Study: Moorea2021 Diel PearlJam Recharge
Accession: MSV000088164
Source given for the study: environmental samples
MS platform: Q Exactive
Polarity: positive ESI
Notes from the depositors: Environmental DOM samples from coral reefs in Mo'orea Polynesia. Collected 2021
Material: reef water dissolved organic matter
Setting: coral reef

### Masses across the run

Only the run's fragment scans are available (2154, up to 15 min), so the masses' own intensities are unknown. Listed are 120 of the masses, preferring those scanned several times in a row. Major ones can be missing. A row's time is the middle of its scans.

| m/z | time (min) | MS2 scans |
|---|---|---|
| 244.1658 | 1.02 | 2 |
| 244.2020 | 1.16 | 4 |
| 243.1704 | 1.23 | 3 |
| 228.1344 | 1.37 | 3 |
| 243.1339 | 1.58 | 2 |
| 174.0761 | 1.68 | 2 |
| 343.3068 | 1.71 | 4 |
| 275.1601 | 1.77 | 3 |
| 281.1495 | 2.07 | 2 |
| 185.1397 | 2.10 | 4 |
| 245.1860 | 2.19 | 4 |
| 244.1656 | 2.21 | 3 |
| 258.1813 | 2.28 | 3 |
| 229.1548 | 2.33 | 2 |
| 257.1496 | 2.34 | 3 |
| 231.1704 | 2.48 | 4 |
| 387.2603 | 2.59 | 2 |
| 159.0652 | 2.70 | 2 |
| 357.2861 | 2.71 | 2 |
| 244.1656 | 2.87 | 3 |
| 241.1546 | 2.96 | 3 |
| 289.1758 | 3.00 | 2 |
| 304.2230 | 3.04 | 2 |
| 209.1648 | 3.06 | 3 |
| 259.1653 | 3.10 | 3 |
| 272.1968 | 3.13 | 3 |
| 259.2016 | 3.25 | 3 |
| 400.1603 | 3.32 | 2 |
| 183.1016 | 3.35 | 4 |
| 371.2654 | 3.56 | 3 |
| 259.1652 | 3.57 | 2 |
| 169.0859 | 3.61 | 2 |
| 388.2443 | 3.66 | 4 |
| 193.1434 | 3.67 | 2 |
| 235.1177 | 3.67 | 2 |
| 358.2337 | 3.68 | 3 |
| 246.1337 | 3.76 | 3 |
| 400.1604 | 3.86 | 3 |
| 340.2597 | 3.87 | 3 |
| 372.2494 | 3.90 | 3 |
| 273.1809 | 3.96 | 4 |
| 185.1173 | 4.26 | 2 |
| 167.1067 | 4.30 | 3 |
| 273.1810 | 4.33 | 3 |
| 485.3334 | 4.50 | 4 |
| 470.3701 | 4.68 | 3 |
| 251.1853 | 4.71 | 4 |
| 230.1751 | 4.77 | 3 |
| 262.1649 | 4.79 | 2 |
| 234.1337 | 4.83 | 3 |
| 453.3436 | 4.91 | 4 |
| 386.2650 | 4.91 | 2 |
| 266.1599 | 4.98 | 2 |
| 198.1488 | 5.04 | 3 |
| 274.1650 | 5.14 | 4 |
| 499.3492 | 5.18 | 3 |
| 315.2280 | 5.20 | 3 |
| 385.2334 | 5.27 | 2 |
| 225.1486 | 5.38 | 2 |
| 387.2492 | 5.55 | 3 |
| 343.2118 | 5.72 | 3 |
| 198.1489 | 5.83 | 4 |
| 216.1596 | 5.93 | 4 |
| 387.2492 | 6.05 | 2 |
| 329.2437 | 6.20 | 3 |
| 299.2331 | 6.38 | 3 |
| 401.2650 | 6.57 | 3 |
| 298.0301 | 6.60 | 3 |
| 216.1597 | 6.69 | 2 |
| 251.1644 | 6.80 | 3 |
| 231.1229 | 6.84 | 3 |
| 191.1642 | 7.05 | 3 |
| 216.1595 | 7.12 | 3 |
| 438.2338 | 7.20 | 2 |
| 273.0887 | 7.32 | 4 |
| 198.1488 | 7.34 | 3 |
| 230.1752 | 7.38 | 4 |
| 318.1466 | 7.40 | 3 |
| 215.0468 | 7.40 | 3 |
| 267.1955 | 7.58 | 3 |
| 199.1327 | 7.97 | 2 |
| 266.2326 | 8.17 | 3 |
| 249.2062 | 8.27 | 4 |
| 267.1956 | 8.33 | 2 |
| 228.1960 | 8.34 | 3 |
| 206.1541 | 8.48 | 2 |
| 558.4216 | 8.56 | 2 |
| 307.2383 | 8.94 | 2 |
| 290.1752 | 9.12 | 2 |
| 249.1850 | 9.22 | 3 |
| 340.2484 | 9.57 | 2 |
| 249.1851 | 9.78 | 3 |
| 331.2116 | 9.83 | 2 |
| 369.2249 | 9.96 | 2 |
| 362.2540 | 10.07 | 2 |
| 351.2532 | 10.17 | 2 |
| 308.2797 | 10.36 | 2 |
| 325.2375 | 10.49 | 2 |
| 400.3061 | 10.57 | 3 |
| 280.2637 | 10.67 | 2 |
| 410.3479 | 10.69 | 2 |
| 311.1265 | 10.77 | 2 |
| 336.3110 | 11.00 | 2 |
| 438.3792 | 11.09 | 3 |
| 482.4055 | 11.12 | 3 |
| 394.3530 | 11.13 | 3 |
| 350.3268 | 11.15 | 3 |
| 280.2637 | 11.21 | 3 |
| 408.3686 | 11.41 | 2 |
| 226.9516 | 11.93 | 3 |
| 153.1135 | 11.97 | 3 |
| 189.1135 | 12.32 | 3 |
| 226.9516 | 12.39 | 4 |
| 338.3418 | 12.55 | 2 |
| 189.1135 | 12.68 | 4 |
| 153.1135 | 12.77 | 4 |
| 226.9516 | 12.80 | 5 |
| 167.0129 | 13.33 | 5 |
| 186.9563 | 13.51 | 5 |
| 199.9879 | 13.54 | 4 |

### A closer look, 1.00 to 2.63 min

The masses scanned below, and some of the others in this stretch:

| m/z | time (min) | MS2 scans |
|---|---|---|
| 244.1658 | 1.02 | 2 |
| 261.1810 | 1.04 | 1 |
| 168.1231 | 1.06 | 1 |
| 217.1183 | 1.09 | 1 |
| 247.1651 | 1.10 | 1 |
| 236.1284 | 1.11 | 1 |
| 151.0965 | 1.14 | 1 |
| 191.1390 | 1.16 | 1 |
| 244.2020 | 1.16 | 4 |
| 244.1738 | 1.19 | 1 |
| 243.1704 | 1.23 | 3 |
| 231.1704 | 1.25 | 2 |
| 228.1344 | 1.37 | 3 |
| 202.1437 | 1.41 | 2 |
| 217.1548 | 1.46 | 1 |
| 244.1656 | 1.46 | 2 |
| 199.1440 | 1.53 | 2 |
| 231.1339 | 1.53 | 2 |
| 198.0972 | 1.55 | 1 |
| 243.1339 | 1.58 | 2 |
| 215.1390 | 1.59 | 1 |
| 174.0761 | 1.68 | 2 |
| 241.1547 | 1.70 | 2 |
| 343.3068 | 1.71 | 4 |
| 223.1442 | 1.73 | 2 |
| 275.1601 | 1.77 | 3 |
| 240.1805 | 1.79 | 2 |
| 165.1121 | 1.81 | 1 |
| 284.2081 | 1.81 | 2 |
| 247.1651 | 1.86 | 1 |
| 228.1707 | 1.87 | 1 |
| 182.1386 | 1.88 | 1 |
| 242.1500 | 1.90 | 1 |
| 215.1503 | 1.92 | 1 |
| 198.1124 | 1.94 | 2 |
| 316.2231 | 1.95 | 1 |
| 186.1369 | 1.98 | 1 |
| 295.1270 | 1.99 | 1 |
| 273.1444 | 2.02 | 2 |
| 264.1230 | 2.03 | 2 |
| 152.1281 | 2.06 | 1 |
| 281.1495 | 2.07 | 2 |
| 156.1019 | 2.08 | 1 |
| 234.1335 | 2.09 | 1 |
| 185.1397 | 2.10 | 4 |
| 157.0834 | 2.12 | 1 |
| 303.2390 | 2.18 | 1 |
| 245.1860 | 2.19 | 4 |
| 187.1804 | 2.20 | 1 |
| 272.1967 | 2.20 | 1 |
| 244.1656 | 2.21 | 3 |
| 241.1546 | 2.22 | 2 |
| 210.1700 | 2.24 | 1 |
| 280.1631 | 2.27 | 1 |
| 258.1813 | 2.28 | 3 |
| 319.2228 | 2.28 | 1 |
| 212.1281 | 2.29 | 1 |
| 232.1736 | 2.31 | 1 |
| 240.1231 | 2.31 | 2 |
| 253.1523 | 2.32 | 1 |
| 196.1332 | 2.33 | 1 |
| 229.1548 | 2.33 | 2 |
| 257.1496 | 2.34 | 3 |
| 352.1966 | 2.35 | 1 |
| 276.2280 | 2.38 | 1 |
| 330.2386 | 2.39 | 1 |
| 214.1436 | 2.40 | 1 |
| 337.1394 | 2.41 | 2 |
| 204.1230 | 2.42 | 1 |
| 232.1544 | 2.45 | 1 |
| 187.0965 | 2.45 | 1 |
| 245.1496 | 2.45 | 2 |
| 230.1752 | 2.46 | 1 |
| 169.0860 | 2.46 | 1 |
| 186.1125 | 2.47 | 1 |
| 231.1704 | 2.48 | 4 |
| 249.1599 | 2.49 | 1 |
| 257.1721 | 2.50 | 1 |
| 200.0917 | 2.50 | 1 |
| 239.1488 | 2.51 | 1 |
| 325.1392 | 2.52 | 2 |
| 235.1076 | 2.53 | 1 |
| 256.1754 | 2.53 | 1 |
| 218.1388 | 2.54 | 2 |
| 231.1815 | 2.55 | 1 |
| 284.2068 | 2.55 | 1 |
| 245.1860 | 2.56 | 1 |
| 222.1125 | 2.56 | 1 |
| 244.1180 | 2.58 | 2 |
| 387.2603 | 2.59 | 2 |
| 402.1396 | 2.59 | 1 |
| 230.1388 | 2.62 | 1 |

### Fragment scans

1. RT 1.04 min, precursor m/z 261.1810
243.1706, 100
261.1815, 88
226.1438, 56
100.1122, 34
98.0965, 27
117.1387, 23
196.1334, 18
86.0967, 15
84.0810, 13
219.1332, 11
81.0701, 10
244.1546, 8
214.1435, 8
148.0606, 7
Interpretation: C12H25N2O4+; most likely C12H24N2O4 as [M+H]+. No structure assigned.
Peak formulas, by exact mass: 81.0701: C6H9+; 84.0810: C5H10N+; 86.0967: C5H12N+; 98.0965: C6H12N+; 100.1122: C6H14N+; 117.1387: C6H17N2+; 148.0606: C5H10NO4+; 196.1334: C11H18NO2+; 214.1435: C11H20NO3+; 219.1332: C9H19N2O4+; 226.1438: C12H20NO3+; 243.1706: C12H23N2O3+; 244.1546: C12H22NO4+; 261.1815: C12H25N2O4+ precursor

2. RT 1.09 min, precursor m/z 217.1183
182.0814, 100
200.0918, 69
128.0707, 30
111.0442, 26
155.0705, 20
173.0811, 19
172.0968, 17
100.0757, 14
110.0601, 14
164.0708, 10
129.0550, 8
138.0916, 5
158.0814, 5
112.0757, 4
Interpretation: The ion is C9H17N2O4+.
Peak formulas, by exact mass: 100.0757: C5H10NO+; 110.0601: C6H8NO+; 111.0442: C6H7O2+; 112.0757: C6H10NO+; 128.0707: C6H10NO2+; 129.0550: C6H9O3+; 138.0916: C8H12NO+; 155.0705: C8H11O3+; 158.0814: C7H12NO3+; 164.0708: C9H10NO2+; 172.0968: C8H14NO3+; 173.0811: C8H13O4+; 182.0814: C9H12NO3+; 200.0918: C9H14NO4+

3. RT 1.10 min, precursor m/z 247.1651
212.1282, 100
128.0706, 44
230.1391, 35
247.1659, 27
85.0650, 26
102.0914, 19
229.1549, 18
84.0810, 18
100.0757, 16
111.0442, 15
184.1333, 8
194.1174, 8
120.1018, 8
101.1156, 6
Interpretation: The ion is C11H23N2O4+.
Peak formulas, by exact mass: 84.0810: C5H10N+; 85.0650: C5H9O+; 100.0757: C5H10NO+; 102.0914: C5H12NO+; 111.0442: C6H7O2+; 120.1018: C5H14NO2+; 128.0706: C6H10NO2+; 184.1333: C10H18NO2+; 194.1174: C11H16NO2+; 212.1282: C11H18NO3+; 229.1549: C11H21N2O3+; 230.1391: C11H20NO4+; 247.1659: C11H23N2O4+ precursor

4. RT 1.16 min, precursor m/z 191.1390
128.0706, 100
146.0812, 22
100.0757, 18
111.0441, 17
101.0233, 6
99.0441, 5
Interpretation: The ion is C8H19N2O3+.
Peak formulas, by exact mass: 99.0441: C5H7O2+; 100.0757: C5H10NO+; 101.0233: C4H5O3+; 128.0706: C6H10NO2+; 146.0812: C6H12NO3+

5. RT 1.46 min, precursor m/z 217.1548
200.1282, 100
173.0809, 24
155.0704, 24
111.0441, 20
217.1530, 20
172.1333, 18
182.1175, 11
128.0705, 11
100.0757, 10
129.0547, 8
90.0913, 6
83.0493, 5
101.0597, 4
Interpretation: C10H21N2O3+; most likely C10H20N2O3 as [M+H]+. No structure assigned.
Peak formulas, by exact mass: 83.0493: C5H7O+; 90.0913: C4H12NO+; 100.0757: C5H10NO+; 101.0597: C5H9O2+; 111.0441: C6H7O2+; 128.0705: C6H10NO2+; 129.0547: C6H9O3+; 172.1333: C9H18NO2+; 182.1175: C10H16NO2+; 200.1282: C10H18NO3+; 217.1530: C10H21N2O3+ precursor

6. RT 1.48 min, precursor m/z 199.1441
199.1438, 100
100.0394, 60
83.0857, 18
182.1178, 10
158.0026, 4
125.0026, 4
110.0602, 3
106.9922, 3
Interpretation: The ion is C10H19N2O2+.
Peak formulas, by exact mass: 83.0857: C6H11+; 100.0394: C4H6NO2+; 110.0602: C6H8NO+; 182.1178: C10H16NO2+; 199.1438: C10H19N2O2+ precursor

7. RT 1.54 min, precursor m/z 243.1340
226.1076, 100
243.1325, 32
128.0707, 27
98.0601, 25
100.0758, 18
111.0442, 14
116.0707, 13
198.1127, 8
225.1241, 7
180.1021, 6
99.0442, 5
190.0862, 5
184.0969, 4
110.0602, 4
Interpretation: The ion is C11H19N2O4+.
Peak formulas, by exact mass: 98.0601: C5H8NO+; 99.0442: C5H7O2+; 100.0758: C5H10NO+; 110.0602: C6H8NO+; 111.0442: C6H7O2+; 116.0707: C5H10NO2+; 128.0707: C6H10NO2+; 180.1021: C10H14NO2+; 184.0969: C9H14NO3+; 190.0862: C11H12NO2+; 198.1127: C10H16NO3+; 225.1241: C11H17N2O3+; 226.1076: C11H16NO4+; 243.1325: C11H19N2O4+ precursor

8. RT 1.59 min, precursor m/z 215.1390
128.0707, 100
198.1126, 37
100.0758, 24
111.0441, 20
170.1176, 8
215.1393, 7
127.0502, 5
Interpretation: C10H19N2O3+; most likely C10H18N2O3 as [M+H]+. No structure assigned.
Peak formulas, by exact mass: 100.0758: C5H10NO+; 111.0441: C6H7O2+; 127.0502: C5H7N2O2+; 128.0707: C6H10NO2+; 170.1176: C9H16NO2+; 198.1126: C10H16NO3+; 215.1393: C10H19N2O3+ precursor

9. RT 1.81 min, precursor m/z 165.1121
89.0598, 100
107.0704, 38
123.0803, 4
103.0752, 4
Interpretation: C7H17O4+; most likely C7H16O4 as [M+H]+. No structure assigned. Likely class: Organooxygen compounds.
Peak formulas, by exact mass: 89.0598: C4H9O2+; 103.0752: C5H11O2+; 107.0704: C4H11O3+

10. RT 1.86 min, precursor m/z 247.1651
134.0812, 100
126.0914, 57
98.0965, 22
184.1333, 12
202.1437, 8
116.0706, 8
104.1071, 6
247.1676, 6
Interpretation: Best ion formula, uncertain: C11H23N2O4+.
Peak formulas, by exact mass: 98.0965: C6H12N+; 104.1071: C5H14NO+; 116.0706: C5H10NO2+; 126.0914: C7H12NO+; 134.0812: C5H12NO3+; 184.1333: C10H18NO2+; 202.1437: C10H20NO3+; 247.1676: C11H23N2O4+ precursor

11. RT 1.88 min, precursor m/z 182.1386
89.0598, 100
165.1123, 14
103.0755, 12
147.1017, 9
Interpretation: Elutes with scan 9, and together they fit one molecule, C7H16O4, as [M+H]+ there and [M+NH4]+ here. Tentatively Triethylene glycol monomethyl ether, COCCOCCOCCO (C7H16O4, [M+NH4]+). Likely class: Organooxygen compounds.
Structure candidates for C7H16O4 [M+NH4]+, most likely first: Triethylene glycol monomethyl ether, COCCOCCOCCO: 56%; 1-[2-(2-hydroxyethoxy)ethoxy]propan-2-ol, CC(O)COCCOCCO: 13%; 3-[2-(2-hydroxyethoxy)ethoxy]propan-1-ol, OCCCOCCOCCO: 6%; none of these: 25%
Peak formulas, by exact mass: 89.0598: C4H9O2+; 103.0755: C5H11O2+; 147.1017: C7H15O3+; 165.1123: C7H17O4+

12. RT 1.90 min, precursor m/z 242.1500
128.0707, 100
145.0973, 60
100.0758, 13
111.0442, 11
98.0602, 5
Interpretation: Best ion formula, uncertain: C11H20N3O3+. This ion alone may not settle the call.
Peak formulas, by exact mass: 98.0602: C5H8NO+; 100.0758: C5H10NO+; 111.0442: C6H7O2+; 128.0707: C6H10NO2+; 145.0973: C6H13N2O2+

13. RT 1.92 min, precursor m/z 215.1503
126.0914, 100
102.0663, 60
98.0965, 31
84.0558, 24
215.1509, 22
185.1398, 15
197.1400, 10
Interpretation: C9H19N4O2+; most likely C9H18N4O2 as [M+H]+. No structure assigned.
Peak formulas, by exact mass: 84.0558: C3H6N3+; 98.0965: C6H12N+; 102.0663: C3H8N3O+; 126.0914: C7H12NO+; 185.1398: C8H17N4O+; 197.1400: C9H17N4O+; 215.1509: C9H19N4O2+ precursor

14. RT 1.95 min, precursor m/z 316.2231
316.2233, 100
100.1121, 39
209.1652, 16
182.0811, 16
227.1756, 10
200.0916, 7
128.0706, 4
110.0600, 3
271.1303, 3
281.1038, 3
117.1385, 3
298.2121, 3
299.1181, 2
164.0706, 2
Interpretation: Best ion formula, uncertain: C15H30N3O4+.
Peak formulas, by exact mass: 100.1121: C6H14N+; 110.0600: C6H8NO+; 117.1385: C6H17N2+; 128.0706: C6H10NO2+; 164.0706: C9H10NO2+; 200.0916: C9H14NO4+; 209.1652: C12H21N2O+; 227.1756: C12H23N2O2+; 298.2121: C15H28N3O3+; 316.2233: C15H30N3O4+ precursor

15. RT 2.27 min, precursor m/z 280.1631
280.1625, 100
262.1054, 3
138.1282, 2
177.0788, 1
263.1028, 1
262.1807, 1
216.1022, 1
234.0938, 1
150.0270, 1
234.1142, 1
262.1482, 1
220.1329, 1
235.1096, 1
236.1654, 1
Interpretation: The ion is C12H23N3NaO3+. This ion alone may not settle the call.

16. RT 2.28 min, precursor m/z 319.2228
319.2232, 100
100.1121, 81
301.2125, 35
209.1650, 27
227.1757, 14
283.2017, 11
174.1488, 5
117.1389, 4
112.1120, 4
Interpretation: C15H31N2O5+; most likely C15H30N2O5 as [M+H]+. No structure assigned. Likely class: Fatty Acyls.
Structure candidates for C15H30N2O5 [M+H]+, most likely first: NCCCCCCNC(=O)CCCCC(=O)OCC(O)CO (in silico): 13%; none of these: 87%
Peak formulas, by exact mass: 100.1121: C6H14N+; 112.1120: C7H14N+; 117.1389: C6H17N2+; 174.1488: C9H20NO2+; 209.1650: C12H21N2O+; 227.1757: C12H23N2O2+; 283.2017: C15H27N2O3+; 301.2125: C15H29N2O4+; 319.2232: C15H31N2O5+ precursor

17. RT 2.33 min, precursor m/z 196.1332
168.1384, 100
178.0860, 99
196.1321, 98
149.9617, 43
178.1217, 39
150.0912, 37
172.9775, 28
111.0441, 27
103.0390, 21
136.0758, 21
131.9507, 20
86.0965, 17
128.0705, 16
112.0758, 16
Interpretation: The ion is C11H18NO2+. May be an in-source fragment.

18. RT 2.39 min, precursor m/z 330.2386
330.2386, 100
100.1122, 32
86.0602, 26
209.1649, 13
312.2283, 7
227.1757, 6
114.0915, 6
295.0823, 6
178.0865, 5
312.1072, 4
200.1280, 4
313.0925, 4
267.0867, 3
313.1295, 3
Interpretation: The ion is C16H32N3O4+.
Peak formulas, by exact mass: 86.0602: C4H8NO+; 100.1122: C6H14N+; 114.0915: C6H12NO+; 178.0865: C10H12NO2+; 200.1280: C10H18NO3+; 209.1649: C12H21N2O+; 227.1757: C12H23N2O2+; 312.2283: C16H30N3O3+; 330.2386: C16H32N3O4+ precursor

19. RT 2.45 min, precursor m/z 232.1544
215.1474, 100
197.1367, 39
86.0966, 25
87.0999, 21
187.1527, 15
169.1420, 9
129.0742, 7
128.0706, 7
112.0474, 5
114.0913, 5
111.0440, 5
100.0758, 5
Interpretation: Best ion formula, uncertain: C11H22NO4+. Some main peaks are unassigned, so the spectrum may be mixed.

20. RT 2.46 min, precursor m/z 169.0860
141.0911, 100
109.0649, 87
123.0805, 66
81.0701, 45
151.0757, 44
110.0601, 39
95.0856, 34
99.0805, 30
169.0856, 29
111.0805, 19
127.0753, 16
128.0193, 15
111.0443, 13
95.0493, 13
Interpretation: The ion is C9H13O3+.
Peak formulas, by exact mass: 81.0701: C6H9+; 95.0493: C6H7O+; 95.0856: C7H11+; 99.0805: C6H11O+; 109.0649: C7H9O+; 111.0443: C6H7O2+; 111.0805: C7H11O+; 123.0805: C8H11O+; 127.0753: C7H11O2+; 141.0911: C8H13O2+; 151.0757: C9H11O2+; 169.0856: C9H13O3+ precursor

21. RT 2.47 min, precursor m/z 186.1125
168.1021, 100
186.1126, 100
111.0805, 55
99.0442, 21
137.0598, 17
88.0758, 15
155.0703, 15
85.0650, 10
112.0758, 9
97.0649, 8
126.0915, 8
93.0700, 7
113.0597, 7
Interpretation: The ion is C9H16NO3+.
Peak formulas, by exact mass: 85.0650: C5H9O+; 88.0758: C4H10NO+; 93.0700: C7H9+; 97.0649: C6H9O+; 99.0442: C5H7O2+; 111.0805: C7H11O+; 112.0758: C6H10NO+; 113.0597: C6H9O2+; 126.0915: C7H12NO+; 137.0598: C8H9O2+; 155.0703: C8H11O3+; 168.1021: C9H14NO2+; 186.1126: C9H16NO3+ precursor

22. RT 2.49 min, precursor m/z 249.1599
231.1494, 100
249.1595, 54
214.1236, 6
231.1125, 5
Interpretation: C14H21N2O2+; most likely C14H20N2O2 as [M+H]+. No structure assigned.
Peak formulas, by exact mass: 214.1236: C14H16NO+; 231.1494: C14H19N2O+; 249.1595: C14H21N2O2+ precursor

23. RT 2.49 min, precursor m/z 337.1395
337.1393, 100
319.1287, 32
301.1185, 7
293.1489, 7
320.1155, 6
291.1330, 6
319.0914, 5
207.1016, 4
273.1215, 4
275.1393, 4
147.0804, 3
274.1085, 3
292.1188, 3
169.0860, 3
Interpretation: C16H21N2O6+; most likely C16H20N2O6 as [M+H]+. No structure assigned.
Peak formulas, by exact mass: 147.0804: C10H11O+; 169.0860: C9H13O3+; 207.1016: C12H15O3+; 273.1215: C12H19NO6+•; 274.1085: C15H16NO4+; 275.1393: C15H19N2O3+; 292.1188: C15H18NO5+; 293.1489: C15H21N2O4+; 301.1185: C16H17N2O4+; 319.1287: C16H19N2O5+; 337.1393: C16H21N2O6+ precursor

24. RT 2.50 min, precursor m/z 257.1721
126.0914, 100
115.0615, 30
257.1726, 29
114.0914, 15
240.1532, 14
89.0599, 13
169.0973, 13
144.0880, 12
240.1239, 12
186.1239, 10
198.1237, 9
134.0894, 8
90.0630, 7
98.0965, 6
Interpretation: Small ions: 98.0965 C6H12N+, 89.0599 C4H9O2+.

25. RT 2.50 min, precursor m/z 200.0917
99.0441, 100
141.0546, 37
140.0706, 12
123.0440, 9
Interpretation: The ion is C9H14NO4+.
Peak formulas, by exact mass: 99.0441: C5H7O2+; 123.0440: C7H7O2+; 140.0706: C7H10NO2+; 141.0546: C7H9O3+

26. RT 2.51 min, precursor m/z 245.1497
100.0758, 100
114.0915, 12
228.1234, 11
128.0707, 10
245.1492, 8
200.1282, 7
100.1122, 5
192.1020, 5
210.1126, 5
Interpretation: C11H21N2O4+; most likely C11H20N2O4 as [M+H]+. No structure assigned.
Peak formulas, by exact mass: 100.0758: C5H10NO+; 100.1122: C6H14N+; 114.0915: C6H12NO+; 128.0707: C6H10NO2+; 192.1020: C11H14NO2+; 200.1282: C10H18NO3+; 210.1126: C11H16NO3+; 228.1234: C11H18NO4+; 245.1492: C11H21N2O4+ precursor

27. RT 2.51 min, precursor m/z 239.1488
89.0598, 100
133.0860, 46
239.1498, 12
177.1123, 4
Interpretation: The ion is C10H23O6+.
Peak formulas, by exact mass: 89.0598: C4H9O2+; 133.0860: C6H13O3+; 177.1123: C8H17O4+; 239.1498: C10H23O6+ precursor

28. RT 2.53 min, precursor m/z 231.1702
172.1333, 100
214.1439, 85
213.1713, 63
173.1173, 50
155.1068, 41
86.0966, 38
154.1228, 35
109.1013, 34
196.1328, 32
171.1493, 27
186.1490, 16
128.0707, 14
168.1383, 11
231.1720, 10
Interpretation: C11H23N2O3+; most likely C11H22N2O3 as [M+H]+. No structure assigned.
Peak formulas, by exact mass: 86.0966: C5H12N+; 109.1013: C8H13+; 128.0707: C6H10NO2+; 154.1228: C9H16NO+; 155.1068: C9H15O2+; 168.1383: C10H18NO+; 171.1493: C9H19N2O+; 172.1333: C9H18NO2+; 173.1173: C9H17O3+; 186.1490: C10H20NO2+; 196.1328: C11H18NO2+; 214.1439: C11H20NO3+; 231.1720: C11H23N2O3+ precursor

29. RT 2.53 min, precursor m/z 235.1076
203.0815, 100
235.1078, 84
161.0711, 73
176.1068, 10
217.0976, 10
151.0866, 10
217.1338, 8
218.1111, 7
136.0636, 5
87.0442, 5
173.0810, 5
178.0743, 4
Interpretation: The ion is C12H15N2O3+.
Peak formulas, by exact mass: 87.0442: C4H7O2+; 151.0866: C8H11N2O+; 161.0711: C9H9N2O+; 176.1068: C11H14NO+; 203.0815: C11H11N2O2+; 217.0976: C12H13N2O2+; 235.1078: C12H15N2O3+ precursor

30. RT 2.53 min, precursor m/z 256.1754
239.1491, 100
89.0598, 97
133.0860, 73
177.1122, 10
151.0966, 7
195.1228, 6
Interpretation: Best structure, with high confidence: pentaethylene glycol, OCCOCCOCCOCCOCCO (C10H22O6, [M+NH4]+). Likely class: Organooxygen compounds.
Structure candidates for C10H22O6 [M+NH4]+, most likely first: pentaethylene glycol, OCCOCCOCCOCCOCCO: 91%; none of these: 9%
Peak formulas, by exact mass: 89.0598: C4H9O2+; 133.0860: C6H13O3+; 151.0966: C6H15O4+; 177.1122: C8H17O4+; 195.1228: C8H19O5+; 239.1491: C10H23O6+

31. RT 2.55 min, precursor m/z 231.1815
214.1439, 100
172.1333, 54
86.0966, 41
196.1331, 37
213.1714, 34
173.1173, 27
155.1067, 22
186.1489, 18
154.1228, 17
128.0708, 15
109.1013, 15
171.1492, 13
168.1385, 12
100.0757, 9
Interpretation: Precursor loses H2O to 213.1714. Small ions: 173.1173 C9H17O3+, 172.1333 C9H18NO2+, 171.1492 C9H19N2O+, 154.1228 C9H16NO+, 128.0708 C6H10NO2+, 109.1013 C8H13+, 100.0757 C5H10NO+, 86.0966 C5H12N+.

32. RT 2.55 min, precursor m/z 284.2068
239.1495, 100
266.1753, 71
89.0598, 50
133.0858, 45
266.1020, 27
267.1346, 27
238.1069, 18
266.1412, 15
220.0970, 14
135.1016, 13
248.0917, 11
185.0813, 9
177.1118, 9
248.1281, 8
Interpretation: C12H30NO6+; most likely C12H26O6 as [M+NH4]+. No structure assigned.
Peak formulas, by exact mass: 89.0598: C4H9O2+; 133.0858: C6H13O3+; 135.1016: C6H15O3+; 239.1495: C10H23O6+

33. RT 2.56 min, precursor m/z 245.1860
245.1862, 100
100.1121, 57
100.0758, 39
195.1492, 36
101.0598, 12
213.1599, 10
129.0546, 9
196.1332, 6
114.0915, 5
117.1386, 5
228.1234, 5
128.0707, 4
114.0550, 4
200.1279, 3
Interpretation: C12H25N2O3+; most likely C12H24N2O3 as [M+H]+. No structure assigned.
Peak formulas, by exact mass: 100.0758: C5H10NO+; 100.1121: C6H14N+; 101.0598: C5H9O2+; 114.0550: C5H8NO2+; 114.0915: C6H12NO+; 117.1386: C6H17N2+; 128.0707: C6H10NO2+; 129.0546: C6H9O3+; 195.1492: C11H19N2O+; 196.1332: C11H18NO2+; 200.1279: C10H18NO3+; 213.1599: C11H21N2O2+; 245.1862: C12H25N2O3+ precursor

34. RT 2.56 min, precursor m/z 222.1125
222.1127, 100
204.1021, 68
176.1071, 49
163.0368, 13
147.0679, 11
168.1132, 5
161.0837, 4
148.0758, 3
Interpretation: C12H16NO3+; most likely C12H15NO3 as [M+H]+. No structure assigned.
Peak formulas, by exact mass: 147.0679: C9H9NO+•; 148.0758: C9H10NO+; 176.1071: C11H14NO+; 204.1021: C12H14NO2+; 222.1127: C12H16NO3+ precursor

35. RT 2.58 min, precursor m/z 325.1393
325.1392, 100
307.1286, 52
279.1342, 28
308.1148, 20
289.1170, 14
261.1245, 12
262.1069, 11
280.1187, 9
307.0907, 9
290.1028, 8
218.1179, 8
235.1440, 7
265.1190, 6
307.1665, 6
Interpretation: The ion is C15H21N2O6+.
Peak formulas, by exact mass: 218.1179: C13H16NO2+; 235.1440: C13H19N2O2+; 261.1245: C14H17N2O3+; 262.1069: C14H16NO4+; 265.1190: C13H17N2O4+; 279.1342: C14H19N2O4+; 280.1187: C14H18NO5+; 290.1028: C15H16NO5+; 307.1286: C15H19N2O5+; 325.1392: C15H21N2O6+ precursor

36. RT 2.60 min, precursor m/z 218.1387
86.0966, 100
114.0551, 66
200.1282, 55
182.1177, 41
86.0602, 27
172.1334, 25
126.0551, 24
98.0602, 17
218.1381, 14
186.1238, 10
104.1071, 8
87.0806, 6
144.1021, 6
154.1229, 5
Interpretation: The ion is C10H20NO4+.
Peak formulas, by exact mass: 86.0602: C4H8NO+; 86.0966: C5H12N+; 87.0806: C5H11O+; 98.0602: C5H8NO+; 104.1071: C5H14NO+; 114.0551: C5H8NO2+; 144.1021: C7H14NO2+; 154.1229: C9H16NO+; 172.1334: C9H18NO2+; 182.1177: C10H16NO2+; 200.1282: C10H18NO3+; 218.1381: C10H20NO4+ precursor

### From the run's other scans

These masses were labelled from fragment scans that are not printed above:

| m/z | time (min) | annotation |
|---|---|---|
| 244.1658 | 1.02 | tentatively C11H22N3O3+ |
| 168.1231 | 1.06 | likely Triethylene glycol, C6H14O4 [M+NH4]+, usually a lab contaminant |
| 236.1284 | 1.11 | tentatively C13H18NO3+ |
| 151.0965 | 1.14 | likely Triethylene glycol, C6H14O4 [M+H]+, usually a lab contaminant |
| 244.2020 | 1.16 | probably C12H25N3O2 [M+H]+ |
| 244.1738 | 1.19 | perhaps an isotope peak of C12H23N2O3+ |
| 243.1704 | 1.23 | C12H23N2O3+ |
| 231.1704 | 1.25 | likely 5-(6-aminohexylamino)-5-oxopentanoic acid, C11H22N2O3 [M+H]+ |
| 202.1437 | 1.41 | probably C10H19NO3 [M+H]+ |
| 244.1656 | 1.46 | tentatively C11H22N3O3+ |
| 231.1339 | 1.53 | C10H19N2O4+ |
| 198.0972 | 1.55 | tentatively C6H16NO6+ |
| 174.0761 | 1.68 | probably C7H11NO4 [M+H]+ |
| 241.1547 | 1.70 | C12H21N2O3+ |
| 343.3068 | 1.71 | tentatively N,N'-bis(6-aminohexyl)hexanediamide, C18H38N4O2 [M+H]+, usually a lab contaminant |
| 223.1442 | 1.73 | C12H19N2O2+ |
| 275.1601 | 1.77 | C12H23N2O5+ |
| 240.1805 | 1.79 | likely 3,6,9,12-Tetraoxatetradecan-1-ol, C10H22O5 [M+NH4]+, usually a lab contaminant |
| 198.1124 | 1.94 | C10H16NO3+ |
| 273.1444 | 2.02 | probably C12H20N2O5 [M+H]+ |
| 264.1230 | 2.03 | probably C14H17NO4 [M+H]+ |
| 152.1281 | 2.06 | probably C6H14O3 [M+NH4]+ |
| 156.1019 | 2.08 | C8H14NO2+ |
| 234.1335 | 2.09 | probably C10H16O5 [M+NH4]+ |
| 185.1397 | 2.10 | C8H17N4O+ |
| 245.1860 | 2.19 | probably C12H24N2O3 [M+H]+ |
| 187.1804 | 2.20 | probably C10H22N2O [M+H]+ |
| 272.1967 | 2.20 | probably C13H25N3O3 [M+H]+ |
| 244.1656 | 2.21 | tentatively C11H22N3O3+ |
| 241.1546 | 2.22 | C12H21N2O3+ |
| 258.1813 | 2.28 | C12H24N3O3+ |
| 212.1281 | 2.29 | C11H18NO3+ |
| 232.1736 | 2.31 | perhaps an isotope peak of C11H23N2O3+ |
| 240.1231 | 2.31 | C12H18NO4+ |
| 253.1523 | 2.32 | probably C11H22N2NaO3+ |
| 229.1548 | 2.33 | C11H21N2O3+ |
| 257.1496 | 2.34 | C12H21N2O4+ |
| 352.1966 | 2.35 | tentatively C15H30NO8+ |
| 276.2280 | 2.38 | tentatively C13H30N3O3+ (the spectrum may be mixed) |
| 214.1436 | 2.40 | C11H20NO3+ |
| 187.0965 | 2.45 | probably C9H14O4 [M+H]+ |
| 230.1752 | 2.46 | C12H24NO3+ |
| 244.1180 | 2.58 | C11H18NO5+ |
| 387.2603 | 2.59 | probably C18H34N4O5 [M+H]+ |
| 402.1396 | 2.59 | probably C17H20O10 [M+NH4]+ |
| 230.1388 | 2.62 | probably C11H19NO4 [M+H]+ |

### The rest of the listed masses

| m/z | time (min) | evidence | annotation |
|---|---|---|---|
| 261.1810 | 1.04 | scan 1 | probably C12H24N2O4 [M+H]+ |
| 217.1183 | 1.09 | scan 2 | C9H17N2O4+ |
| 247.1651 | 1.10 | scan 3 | C11H23N2O4+ |
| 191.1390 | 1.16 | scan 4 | C8H19N2O3+ |
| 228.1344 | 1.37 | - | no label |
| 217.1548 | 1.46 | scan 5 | probably C10H20N2O3 [M+H]+ |
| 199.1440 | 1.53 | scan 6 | C10H19N2O2+ |
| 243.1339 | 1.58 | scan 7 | C11H19N2O4+ |
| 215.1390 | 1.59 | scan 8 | probably C10H18N2O3 [M+H]+ |
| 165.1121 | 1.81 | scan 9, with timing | probably [M+H]+ of the molecule that gives 182.1386 (tentatively Triethylene glycol monomethyl ether), usually a lab contaminant |
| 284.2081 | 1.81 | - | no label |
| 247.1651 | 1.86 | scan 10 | tentatively C11H23N2O4+ |
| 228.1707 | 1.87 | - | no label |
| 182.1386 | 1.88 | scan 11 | tentatively Triethylene glycol monomethyl ether, C7H16O4 [M+NH4]+, usually a lab contaminant |
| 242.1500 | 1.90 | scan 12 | tentatively C11H20N3O3+ |
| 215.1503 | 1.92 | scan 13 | probably C9H18N4O2 [M+H]+ |
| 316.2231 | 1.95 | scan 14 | tentatively C15H30N3O4+ |
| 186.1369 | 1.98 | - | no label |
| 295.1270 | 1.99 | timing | probably [M+Na]+ of the molecule that gives 273.1444 (C12H20N2O5) |
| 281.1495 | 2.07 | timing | probably [M+NH4]+ of the molecule that gives 264.1230 (C14H17NO4) |
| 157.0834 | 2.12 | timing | probably [M+Na]+ of the molecule that gives 152.1281 (C6H14O3) |
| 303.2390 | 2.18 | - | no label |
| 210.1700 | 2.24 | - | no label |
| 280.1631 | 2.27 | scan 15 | probably C12H23N3NaO3+ |
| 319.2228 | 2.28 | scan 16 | probably C15H30N2O5 [M+H]+ |
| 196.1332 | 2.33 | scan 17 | probably C11H18NO2+ |
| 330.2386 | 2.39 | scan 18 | C16H32N3O4+ |
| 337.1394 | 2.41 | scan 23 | probably C16H20N2O6 [M+H]+ |
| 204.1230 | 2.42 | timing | probably [M+NH4]+ of the molecule that gives 187.0965 (C9H14O4) |
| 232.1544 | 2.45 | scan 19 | tentatively C11H22NO4+ (the spectrum may be mixed) |
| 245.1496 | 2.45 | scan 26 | probably C11H20N2O4 [M+H]+ |
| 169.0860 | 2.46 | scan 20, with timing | probably [M+H-H2O]+ of the molecule that gives 187.0965 (C9H14O4) |
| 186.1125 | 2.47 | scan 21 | C9H16NO3+ |
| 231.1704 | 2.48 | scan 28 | probably C11H22N2O3 [M+H]+ |
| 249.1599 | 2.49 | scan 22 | probably C14H20N2O2 [M+H]+ |
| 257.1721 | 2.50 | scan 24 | no label |
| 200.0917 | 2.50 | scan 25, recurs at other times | C9H14NO4+ (perhaps background, or a peak's tail) |
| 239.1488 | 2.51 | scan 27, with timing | probably [M+H]+ of the molecule that gives 256.1754 (pentaethylene glycol), usually a lab contaminant |
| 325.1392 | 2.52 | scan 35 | C15H21N2O6+ |
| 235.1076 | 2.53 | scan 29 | C12H15N2O3+ |
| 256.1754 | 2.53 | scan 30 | pentaethylene glycol, C10H22O6 [M+NH4]+, usually a lab contaminant |
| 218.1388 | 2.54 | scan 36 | C10H20NO4+ |
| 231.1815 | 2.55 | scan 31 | no label |
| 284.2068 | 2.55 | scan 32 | probably C12H26O6 [M+NH4]+ |
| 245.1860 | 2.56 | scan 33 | probably C12H24N2O3 [M+H]+ |
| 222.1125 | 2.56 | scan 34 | probably C12H15NO3 [M+H]+ |

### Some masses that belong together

- At 1.88 min, 2 masses probably come from one molecule, tentatively Triethylene glycol monomethyl ether (C7H16O4), usually a lab contaminant: 182.1386 [M+NH4]+ and 165.1121 [M+H]+.
- At 2.02 min, 2 masses probably come from one molecule, C12H20N2O5: 273.1444 [M+H]+ and 295.1270 [M+Na]+.
- At 2.03 min, 2 masses probably come from one molecule, C14H17NO4: 264.1230 [M+H]+ and 281.1495 [M+NH4]+.
- At 2.06 min, 2 masses probably come from one molecule, C6H14O3: 152.1281 [M+NH4]+ and 157.0834 [M+Na]+.
- At 2.45 min, 3 masses probably come from one molecule, C9H14O4: 187.0965 [M+H]+, 204.1230 [M+NH4]+ and 169.0860 [M+H-H2O]+.
- At 2.53 min, 2 masses probably come from one molecule, pentaethylene glycol (C10H22O6), usually a lab contaminant: 256.1754 [M+NH4]+ and 239.1488 [M+H]+.